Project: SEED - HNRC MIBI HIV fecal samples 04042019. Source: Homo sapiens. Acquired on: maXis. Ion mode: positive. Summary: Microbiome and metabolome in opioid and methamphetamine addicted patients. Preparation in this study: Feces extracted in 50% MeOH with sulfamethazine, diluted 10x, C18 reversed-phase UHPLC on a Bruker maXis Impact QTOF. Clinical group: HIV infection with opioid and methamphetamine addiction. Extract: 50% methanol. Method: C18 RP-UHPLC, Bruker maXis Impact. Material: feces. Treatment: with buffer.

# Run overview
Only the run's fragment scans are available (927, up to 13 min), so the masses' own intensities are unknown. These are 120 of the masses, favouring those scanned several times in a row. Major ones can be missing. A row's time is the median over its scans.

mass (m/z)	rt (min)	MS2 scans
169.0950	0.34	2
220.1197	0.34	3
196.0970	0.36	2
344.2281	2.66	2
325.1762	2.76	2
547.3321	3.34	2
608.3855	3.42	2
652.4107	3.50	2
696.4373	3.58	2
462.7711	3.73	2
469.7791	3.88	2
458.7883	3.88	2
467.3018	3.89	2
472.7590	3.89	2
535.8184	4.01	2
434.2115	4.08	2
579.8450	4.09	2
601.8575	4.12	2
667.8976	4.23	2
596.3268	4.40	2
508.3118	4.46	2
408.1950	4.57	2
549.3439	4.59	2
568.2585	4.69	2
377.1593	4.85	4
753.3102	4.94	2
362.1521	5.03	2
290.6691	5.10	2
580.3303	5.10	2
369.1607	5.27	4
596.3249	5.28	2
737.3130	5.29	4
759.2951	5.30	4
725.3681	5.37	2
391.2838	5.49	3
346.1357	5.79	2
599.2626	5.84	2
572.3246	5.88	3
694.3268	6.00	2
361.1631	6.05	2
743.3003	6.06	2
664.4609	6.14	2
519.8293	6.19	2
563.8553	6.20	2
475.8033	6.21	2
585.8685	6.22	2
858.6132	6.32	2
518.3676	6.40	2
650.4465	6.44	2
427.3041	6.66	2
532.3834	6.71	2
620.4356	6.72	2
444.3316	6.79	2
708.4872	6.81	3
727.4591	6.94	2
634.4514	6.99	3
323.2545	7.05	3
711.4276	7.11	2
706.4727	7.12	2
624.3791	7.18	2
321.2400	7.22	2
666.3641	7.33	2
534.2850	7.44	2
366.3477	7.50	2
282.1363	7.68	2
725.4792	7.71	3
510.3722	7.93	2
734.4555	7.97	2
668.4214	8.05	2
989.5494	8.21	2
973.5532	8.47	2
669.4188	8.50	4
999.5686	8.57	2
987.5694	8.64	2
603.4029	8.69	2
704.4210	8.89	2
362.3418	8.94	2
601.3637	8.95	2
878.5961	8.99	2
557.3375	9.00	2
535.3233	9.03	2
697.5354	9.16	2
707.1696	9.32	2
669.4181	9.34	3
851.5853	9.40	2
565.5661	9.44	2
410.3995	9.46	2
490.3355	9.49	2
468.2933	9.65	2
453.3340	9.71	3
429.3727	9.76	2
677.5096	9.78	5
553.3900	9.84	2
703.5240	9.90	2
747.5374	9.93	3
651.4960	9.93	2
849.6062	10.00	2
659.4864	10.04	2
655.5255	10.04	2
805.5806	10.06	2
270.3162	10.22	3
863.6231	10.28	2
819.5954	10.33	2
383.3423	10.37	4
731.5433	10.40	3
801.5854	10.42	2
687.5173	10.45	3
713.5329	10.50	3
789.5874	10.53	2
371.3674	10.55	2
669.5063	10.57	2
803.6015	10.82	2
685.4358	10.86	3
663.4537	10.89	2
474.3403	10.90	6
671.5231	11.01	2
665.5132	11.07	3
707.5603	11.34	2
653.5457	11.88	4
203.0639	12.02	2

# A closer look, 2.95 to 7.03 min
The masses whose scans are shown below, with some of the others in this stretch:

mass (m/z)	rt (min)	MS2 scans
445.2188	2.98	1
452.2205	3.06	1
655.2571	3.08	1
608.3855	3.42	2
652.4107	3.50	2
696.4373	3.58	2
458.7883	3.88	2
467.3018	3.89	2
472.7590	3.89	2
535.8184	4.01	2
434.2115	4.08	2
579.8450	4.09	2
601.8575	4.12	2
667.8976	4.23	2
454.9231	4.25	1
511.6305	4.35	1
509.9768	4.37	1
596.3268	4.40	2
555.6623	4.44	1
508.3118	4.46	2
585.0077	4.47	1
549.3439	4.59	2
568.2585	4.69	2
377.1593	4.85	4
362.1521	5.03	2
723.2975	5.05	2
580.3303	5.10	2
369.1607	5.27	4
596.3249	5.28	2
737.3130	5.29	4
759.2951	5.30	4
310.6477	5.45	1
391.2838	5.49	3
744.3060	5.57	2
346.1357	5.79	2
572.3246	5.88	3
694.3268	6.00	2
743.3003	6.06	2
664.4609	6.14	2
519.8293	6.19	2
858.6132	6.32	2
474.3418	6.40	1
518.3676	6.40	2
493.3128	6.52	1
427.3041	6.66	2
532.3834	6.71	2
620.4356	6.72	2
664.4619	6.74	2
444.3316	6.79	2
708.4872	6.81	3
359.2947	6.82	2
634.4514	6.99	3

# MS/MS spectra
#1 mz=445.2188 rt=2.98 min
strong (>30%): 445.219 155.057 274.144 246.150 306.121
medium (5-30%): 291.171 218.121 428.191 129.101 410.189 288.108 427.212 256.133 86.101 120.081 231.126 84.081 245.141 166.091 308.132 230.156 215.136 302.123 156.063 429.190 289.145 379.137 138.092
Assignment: Fragments with one fitting formula: 120.081 C8H10N+, 84.081 C5H10N+.

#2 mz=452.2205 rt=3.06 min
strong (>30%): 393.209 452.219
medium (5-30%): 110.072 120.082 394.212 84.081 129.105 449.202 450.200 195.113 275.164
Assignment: Fragments with one fitting formula: 120.082 C8H10N+, 110.072 C5H8N3+, 84.081 C5H10N+. Often a marker: 120.082 (phenylalanine immonium), 110.072 (histidine immonium); isomers are possible.

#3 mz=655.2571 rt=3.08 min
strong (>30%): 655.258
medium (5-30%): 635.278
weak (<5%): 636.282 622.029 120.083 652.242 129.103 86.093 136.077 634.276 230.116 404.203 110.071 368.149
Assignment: Fragments with one fitting formula: 136.077 C8H10NO+, 129.103 C6H13N2O+, 110.071 C5H8N3+. Often a marker: 136.077 (tyrosine immonium), 110.071 (histidine immonium); isomers are possible.

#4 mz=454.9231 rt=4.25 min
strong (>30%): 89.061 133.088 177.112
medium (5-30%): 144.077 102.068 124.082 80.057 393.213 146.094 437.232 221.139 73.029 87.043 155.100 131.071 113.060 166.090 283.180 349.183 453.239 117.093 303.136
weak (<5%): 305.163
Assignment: Fragments with one fitting formula: 144.077 C5H10N3O2+, 131.071 C6H11O3+, 113.060 C6H9O2+, 89.061 C4H9O2+, 73.029 C3H5O2+. Often a marker: 89.061 (polyethylene glycol unit); isomers are possible.

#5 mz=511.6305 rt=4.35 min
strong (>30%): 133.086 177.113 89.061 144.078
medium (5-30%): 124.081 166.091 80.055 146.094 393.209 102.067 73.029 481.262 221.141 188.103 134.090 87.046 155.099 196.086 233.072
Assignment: Fragments with one fitting formula: 133.086 C6H13O3+, 73.029 C3H5O2+. Often a marker: 133.086 (polyethylene glycol unit); isomers are possible.

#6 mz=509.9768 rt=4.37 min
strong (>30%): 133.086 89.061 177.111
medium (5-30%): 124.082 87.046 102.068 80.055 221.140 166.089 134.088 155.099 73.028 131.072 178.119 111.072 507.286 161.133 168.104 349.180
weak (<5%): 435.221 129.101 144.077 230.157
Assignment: Fragments with one fitting formula: 161.133 C12H17+, 133.086 C6H13O3+. Often a marker: 133.086 (polyethylene glycol unit); isomers are possible.

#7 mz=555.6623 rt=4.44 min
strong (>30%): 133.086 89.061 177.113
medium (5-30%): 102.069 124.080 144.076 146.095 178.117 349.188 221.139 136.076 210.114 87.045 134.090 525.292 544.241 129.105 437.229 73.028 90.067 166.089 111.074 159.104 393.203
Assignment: Fragments with one fitting formula: 136.076 C8H10NO+, 133.086 C6H13O3+, 89.061 C4H9O2+, 87.045 C4H7O2+, 73.028 C3H5O2+. Often a marker: 133.086 (polyethylene glycol unit), 89.061 (polyethylene glycol unit); isomers are possible.

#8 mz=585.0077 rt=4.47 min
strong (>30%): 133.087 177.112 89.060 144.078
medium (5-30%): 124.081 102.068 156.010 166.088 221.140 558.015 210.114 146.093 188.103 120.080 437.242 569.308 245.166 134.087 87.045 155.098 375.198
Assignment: Fragments with one fitting formula: 133.087 C6H13O3+, 89.060 C4H9O2+, 87.045 C4H7O2+. Often a marker: 133.087 (polyethylene glycol unit), 89.060 (polyethylene glycol unit); isomers are possible.

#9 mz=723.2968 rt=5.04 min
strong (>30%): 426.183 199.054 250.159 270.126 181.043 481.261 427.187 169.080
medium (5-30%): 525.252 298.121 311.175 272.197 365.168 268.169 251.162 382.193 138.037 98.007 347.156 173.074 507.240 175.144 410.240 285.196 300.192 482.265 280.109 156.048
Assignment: Likely formula C36H46N6O6S2 ([M+H]+, ion C36H47N6O6S2+). Estimated probability 0.97. Class: Carboxylic acids and derivatives.
Candidates for C36H46N6O6S2 [M+H]+, with the chance of each:
  CC(C)c1nc(CN(O)C(=O)NC(C(=O)NC(Cc2ccccc2)CC(O)C(Cc2ccccc2)NC(=O)OCc2cncs2)C(C)C)cs1 (0.22)
  CC(C)C(NC(=O)NCc1csc(C(C)(C)O)n1)C(=O)NC(Cc1ccccc1)CC(O)C(Cc1ccccc1)NC(=O)OCc1cncs1 (in silico) (0.14)
  other (0.64)
Peak formulas, by exact mass:
  300.192 C14H26N3O4+
  272.197 C13H26N3O3+
  268.169 C10H26N3O3S+
  199.054 C8H11N2O2S+
  175.144 C8H19N2O2+
  169.080 C8H13N2S+
  156.048 C7H10NOS+
  138.037 C7H8NS+
  98.007 C4H4NS+

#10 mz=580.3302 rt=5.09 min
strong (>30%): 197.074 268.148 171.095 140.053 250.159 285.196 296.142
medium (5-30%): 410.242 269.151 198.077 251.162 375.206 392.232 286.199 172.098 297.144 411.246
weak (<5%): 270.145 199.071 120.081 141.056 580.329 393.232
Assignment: Likely formula C32H45N5O3S ([M+H]+, ion C32H46N5O3S+). Estimated probability 0.94. Class: Carboxylic acids and derivatives.
Candidates for C32H45N5O3S [M+H]+, with the chance of each:
  CC(C)c1nc(CN(C)C(=O)NC(C(=O)NC(Cc2ccccc2)CC(O)C(N)Cc2ccccc2)C(C)C)cs1 (0.60)
  other (0.40)
Peak formulas, by exact mass:
  580.329 C32H46N5O3S+ precursor
  392.232 C24H30N3O2+
  296.142 C19H20O3+•
  268.148 C13H22N3OS+
  197.074 C9H13N2OS+
  171.095 C8H15N2S+
  140.053 C7H10NS+
  120.081 C8H10N+

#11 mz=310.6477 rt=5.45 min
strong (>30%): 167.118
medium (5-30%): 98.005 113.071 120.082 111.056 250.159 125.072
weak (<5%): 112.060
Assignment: No annotation.

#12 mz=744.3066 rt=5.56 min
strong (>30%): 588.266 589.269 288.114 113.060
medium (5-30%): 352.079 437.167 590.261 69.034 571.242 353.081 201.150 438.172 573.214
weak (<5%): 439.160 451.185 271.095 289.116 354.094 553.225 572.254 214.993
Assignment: Fragments with one fitting formula: 113.060 C6H9O2+, 69.034 C4H5O+.

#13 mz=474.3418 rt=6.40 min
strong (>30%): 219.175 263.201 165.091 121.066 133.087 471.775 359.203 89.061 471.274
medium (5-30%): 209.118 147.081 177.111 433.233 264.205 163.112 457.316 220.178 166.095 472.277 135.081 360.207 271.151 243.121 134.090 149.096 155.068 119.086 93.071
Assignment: Likely formula C25H44O7 ([M+NH4]+, ion C25H48NO7+). Estimated probability 0.95.
Peak formulas, by exact mass:
  457.316 C25H45O7+
  219.175 C15H23O+
  209.118 C12H17O3+
  165.091 C10H13O2+
  163.112 C11H15O+
  149.096 C10H13O+
  147.081 C10H11O+
  135.081 C9H11O+
  121.066 C8H9O+
  119.086 C9H11+
  93.071 C7H9+

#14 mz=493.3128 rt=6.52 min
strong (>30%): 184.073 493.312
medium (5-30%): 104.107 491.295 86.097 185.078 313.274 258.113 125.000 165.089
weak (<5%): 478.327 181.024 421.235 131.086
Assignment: Fragments with one fitting formula: 104.107 C5H14NO+, 86.097 C5H12N+. Often a marker: 104.107 (choline); isomers are possible.

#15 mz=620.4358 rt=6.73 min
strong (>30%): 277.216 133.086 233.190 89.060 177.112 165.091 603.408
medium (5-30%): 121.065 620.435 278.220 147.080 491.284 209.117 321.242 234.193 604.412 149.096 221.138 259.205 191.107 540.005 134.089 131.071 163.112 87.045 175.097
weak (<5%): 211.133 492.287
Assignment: Likely formula C32H58O10 ([M+NH4]+, ion C32H62NO10+). Estimated probability 0.97. Class: Benzene and substituted derivatives.
Candidates for C32H58O10 [M+NH4]+, with the chance of each:
  Igepal CA, CC(C)(C)CC(C)(C)c1ccc(OCCOCCOCCOCCOCCOCCOCCOCCOCCO)cc1 (0.44)
  CCCCCCCCc1ccc(OCCOCCOCCOCCOCCOCCOCCOCCOCCO)cc1 (0.14)
  other (0.42)
Peak formulas, by exact mass:
  620.435 C32H62NO10+ precursor
  491.284 C24H43O10+
  321.242 C20H33O3+
  277.216 C18H29O2+
  259.205 C18H27O+
  233.190 C16H25O+
  221.138 C10H21O5+
  211.133 C12H19O3+
  209.117 C12H17O3+
  191.107 C12H15O2+
  177.112 C8H17O4+
  175.097 C8H15O4+
  165.091 C10H13O2+
  163.112 C11H15O+
  149.096 C10H13O+
  147.080 C10H11O+
  133.086 C6H13O3+
  131.071 C6H11O3+
  121.065 C8H9O+
  89.060 C4H9O2+
  87.045 C4H7O2+

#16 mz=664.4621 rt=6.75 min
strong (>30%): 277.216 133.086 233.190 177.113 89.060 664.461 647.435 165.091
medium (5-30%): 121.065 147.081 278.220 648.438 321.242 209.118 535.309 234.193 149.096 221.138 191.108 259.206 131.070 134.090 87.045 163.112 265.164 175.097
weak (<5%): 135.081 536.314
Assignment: Likely formula C34H62O11 ([M+NH4]+, ion C34H66NO11+). Estimated probability 0.95.
Candidates for C34H62O11 [M+NH4]+, with the chance of each:
  Oxtoxynol-10, CC(C)(C)CC(C)(C)c1ccc(OCCOCCOCCOCCOCCOCCOCCOCCOCCOCCO)cc1 (0.47)
  CCCCCCCCc1ccc(OCCOCCOCCOCCOCCOCCOCCOCCOCCOCCO)cc1 (0.09)
  CCCCCC(C)(C)c1ccc(OCCOCCOCCOCCOCCOCCOCCOCCOCCOCCO)cc1 (0.03)
  other (0.41)
Peak formulas, by exact mass:
  664.461 C34H66NO11+ precursor
  277.216 C18H29O2+
  259.206 C18H27O+
  233.190 C16H25O+
  221.138 C10H21O5+
  209.118 C12H17O3+
  191.108 C12H15O2+
  177.113 C8H17O4+
  175.097 C8H15O4+
  165.091 C10H13O2+
  163.112 C11H15O+
  149.096 C10H13O+
  147.081 C10H11O+
  135.081 C9H11O+
  133.086 C6H13O3+
  131.070 C6H11O3+
  121.065 C8H9O+
  89.060 C4H9O2+
  87.045 C4H7O2+

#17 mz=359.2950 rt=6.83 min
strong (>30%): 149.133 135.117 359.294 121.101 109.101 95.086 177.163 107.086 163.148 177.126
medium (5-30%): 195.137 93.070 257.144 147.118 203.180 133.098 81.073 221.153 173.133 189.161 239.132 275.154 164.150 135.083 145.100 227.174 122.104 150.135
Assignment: Ion formula C24H39O2+; adduct and structure open. Estimated probability 1.00. Class: Steroids and steroid derivatives.
Peak formulas, by exact mass:
  359.294 C24H39O2+ precursor
  221.153 C14H21O2+
  203.180 C15H23+
  173.133 C13H17+
  163.148 C12H19+
  149.133 C11H17+
  147.118 C11H15+
  135.117 C10H15+
  121.101 C9H13+
  109.101 C8H13+
  107.086 C8H11+
  95.086 C7H11+
  93.070 C7H9+

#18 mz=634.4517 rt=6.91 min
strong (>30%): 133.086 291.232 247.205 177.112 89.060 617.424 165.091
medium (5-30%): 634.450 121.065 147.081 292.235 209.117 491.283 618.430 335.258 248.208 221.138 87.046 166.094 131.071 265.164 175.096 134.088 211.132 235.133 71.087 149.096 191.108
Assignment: [M+NH4]+ of C33H60O10. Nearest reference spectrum Nonoxynol-9, CCCCCCCCCc1ccc(OCCOCCOCCOCCOCCOCCOCCOCCOCCO)cc1; the fit is partial, so an isomer is as likely. (Benzenoids / Phenol ethers).
Peak formulas, by exact mass:
  634.450 C33H64NO10+ precursor
  335.258 C21H35O3+
  291.232 C19H31O2+
  247.205 C17H27O+
  221.138 C10H21O5+
  209.117 C12H17O3+
  191.108 C12H15O2+
  177.112 C8H17O4+
  165.091 C10H13O2+
  149.096 C10H13O+
  147.081 C10H11O+
  133.086 C6H13O3+
  131.071 C6H11O3+
  121.065 C8H9O+
  89.060 C4H9O2+

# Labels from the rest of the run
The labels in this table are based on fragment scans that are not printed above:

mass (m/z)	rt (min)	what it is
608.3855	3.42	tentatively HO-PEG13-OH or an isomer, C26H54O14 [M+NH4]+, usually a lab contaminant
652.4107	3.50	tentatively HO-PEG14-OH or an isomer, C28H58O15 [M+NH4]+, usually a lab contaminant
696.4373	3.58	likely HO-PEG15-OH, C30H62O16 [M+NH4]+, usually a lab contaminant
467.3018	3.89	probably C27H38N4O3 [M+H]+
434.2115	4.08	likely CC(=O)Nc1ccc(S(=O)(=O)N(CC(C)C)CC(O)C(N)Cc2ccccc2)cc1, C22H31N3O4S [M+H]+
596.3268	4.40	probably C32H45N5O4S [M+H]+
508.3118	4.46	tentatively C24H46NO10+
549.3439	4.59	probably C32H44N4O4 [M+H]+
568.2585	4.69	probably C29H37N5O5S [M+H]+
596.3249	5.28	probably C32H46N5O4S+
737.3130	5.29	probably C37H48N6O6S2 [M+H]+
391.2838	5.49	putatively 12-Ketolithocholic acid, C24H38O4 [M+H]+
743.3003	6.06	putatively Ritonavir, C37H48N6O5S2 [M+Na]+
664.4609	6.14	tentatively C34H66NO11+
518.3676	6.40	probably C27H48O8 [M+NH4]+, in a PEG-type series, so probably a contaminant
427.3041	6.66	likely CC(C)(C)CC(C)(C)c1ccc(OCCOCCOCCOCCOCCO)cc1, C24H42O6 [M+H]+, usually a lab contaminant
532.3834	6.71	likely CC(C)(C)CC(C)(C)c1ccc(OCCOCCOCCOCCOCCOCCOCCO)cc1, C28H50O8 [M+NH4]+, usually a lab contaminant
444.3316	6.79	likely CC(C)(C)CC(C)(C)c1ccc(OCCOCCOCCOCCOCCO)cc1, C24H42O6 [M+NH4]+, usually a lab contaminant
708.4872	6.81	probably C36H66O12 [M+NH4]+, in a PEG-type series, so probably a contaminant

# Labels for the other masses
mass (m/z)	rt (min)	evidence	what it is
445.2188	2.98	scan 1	unlabelled
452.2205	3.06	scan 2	unlabelled
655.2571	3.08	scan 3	unlabelled
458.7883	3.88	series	probably a PEG-type polymer or detergent, one of a series 44.026 Da apart in neutral mass
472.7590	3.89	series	probably a PEG-type polymer or detergent, one of a series 44.026 Da apart in neutral mass
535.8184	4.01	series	probably a PEG-type polymer or detergent, one of a series 44.026 Da apart in neutral mass
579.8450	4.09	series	probably a PEG-type polymer or detergent, one of a series 44.026 Da apart in neutral mass
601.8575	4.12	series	probably a PEG-type polymer or detergent, one of a series 44.026 Da apart in neutral mass
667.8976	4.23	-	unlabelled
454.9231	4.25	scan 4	unlabelled
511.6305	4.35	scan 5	unlabelled
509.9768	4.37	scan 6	unlabelled
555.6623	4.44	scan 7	unlabelled
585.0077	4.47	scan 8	unlabelled
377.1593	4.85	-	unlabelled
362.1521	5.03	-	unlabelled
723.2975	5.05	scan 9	probably C36H46N6O6S2 [M+H]+
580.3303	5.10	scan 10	probably C32H45N5O3S [M+H]+
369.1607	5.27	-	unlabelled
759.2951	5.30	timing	probably [M+Na]+ of the molecule that gives 737.3130 (C37H48N6O6S2)
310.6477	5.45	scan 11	unlabelled
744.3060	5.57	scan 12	unlabelled
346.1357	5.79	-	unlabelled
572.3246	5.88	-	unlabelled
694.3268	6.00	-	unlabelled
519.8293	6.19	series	probably a PEG-type polymer or detergent, one of a series 44.026 Da apart in neutral mass
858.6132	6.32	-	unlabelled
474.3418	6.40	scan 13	probably C25H44O7 [M+NH4]+, in a PEG-type series, so probably a contaminant
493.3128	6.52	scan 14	unlabelled
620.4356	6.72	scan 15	probably C32H58O10 [M+NH4]+, in a PEG-type series, so probably a contaminant
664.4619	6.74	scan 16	probably C34H62O11 [M+NH4]+, in a PEG-type series, so probably a contaminant
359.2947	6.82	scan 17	C24H39O2+
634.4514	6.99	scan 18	tentatively Nonoxynol-9 or an isomer, C33H60O10 [M+NH4]+, usually a lab contaminant

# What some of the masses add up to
- At 5.29 min, 2 masses probably come from one molecule, C37H48N6O6S2: 737.3130 [M+H]+ and 759.2951 [M+Na]+.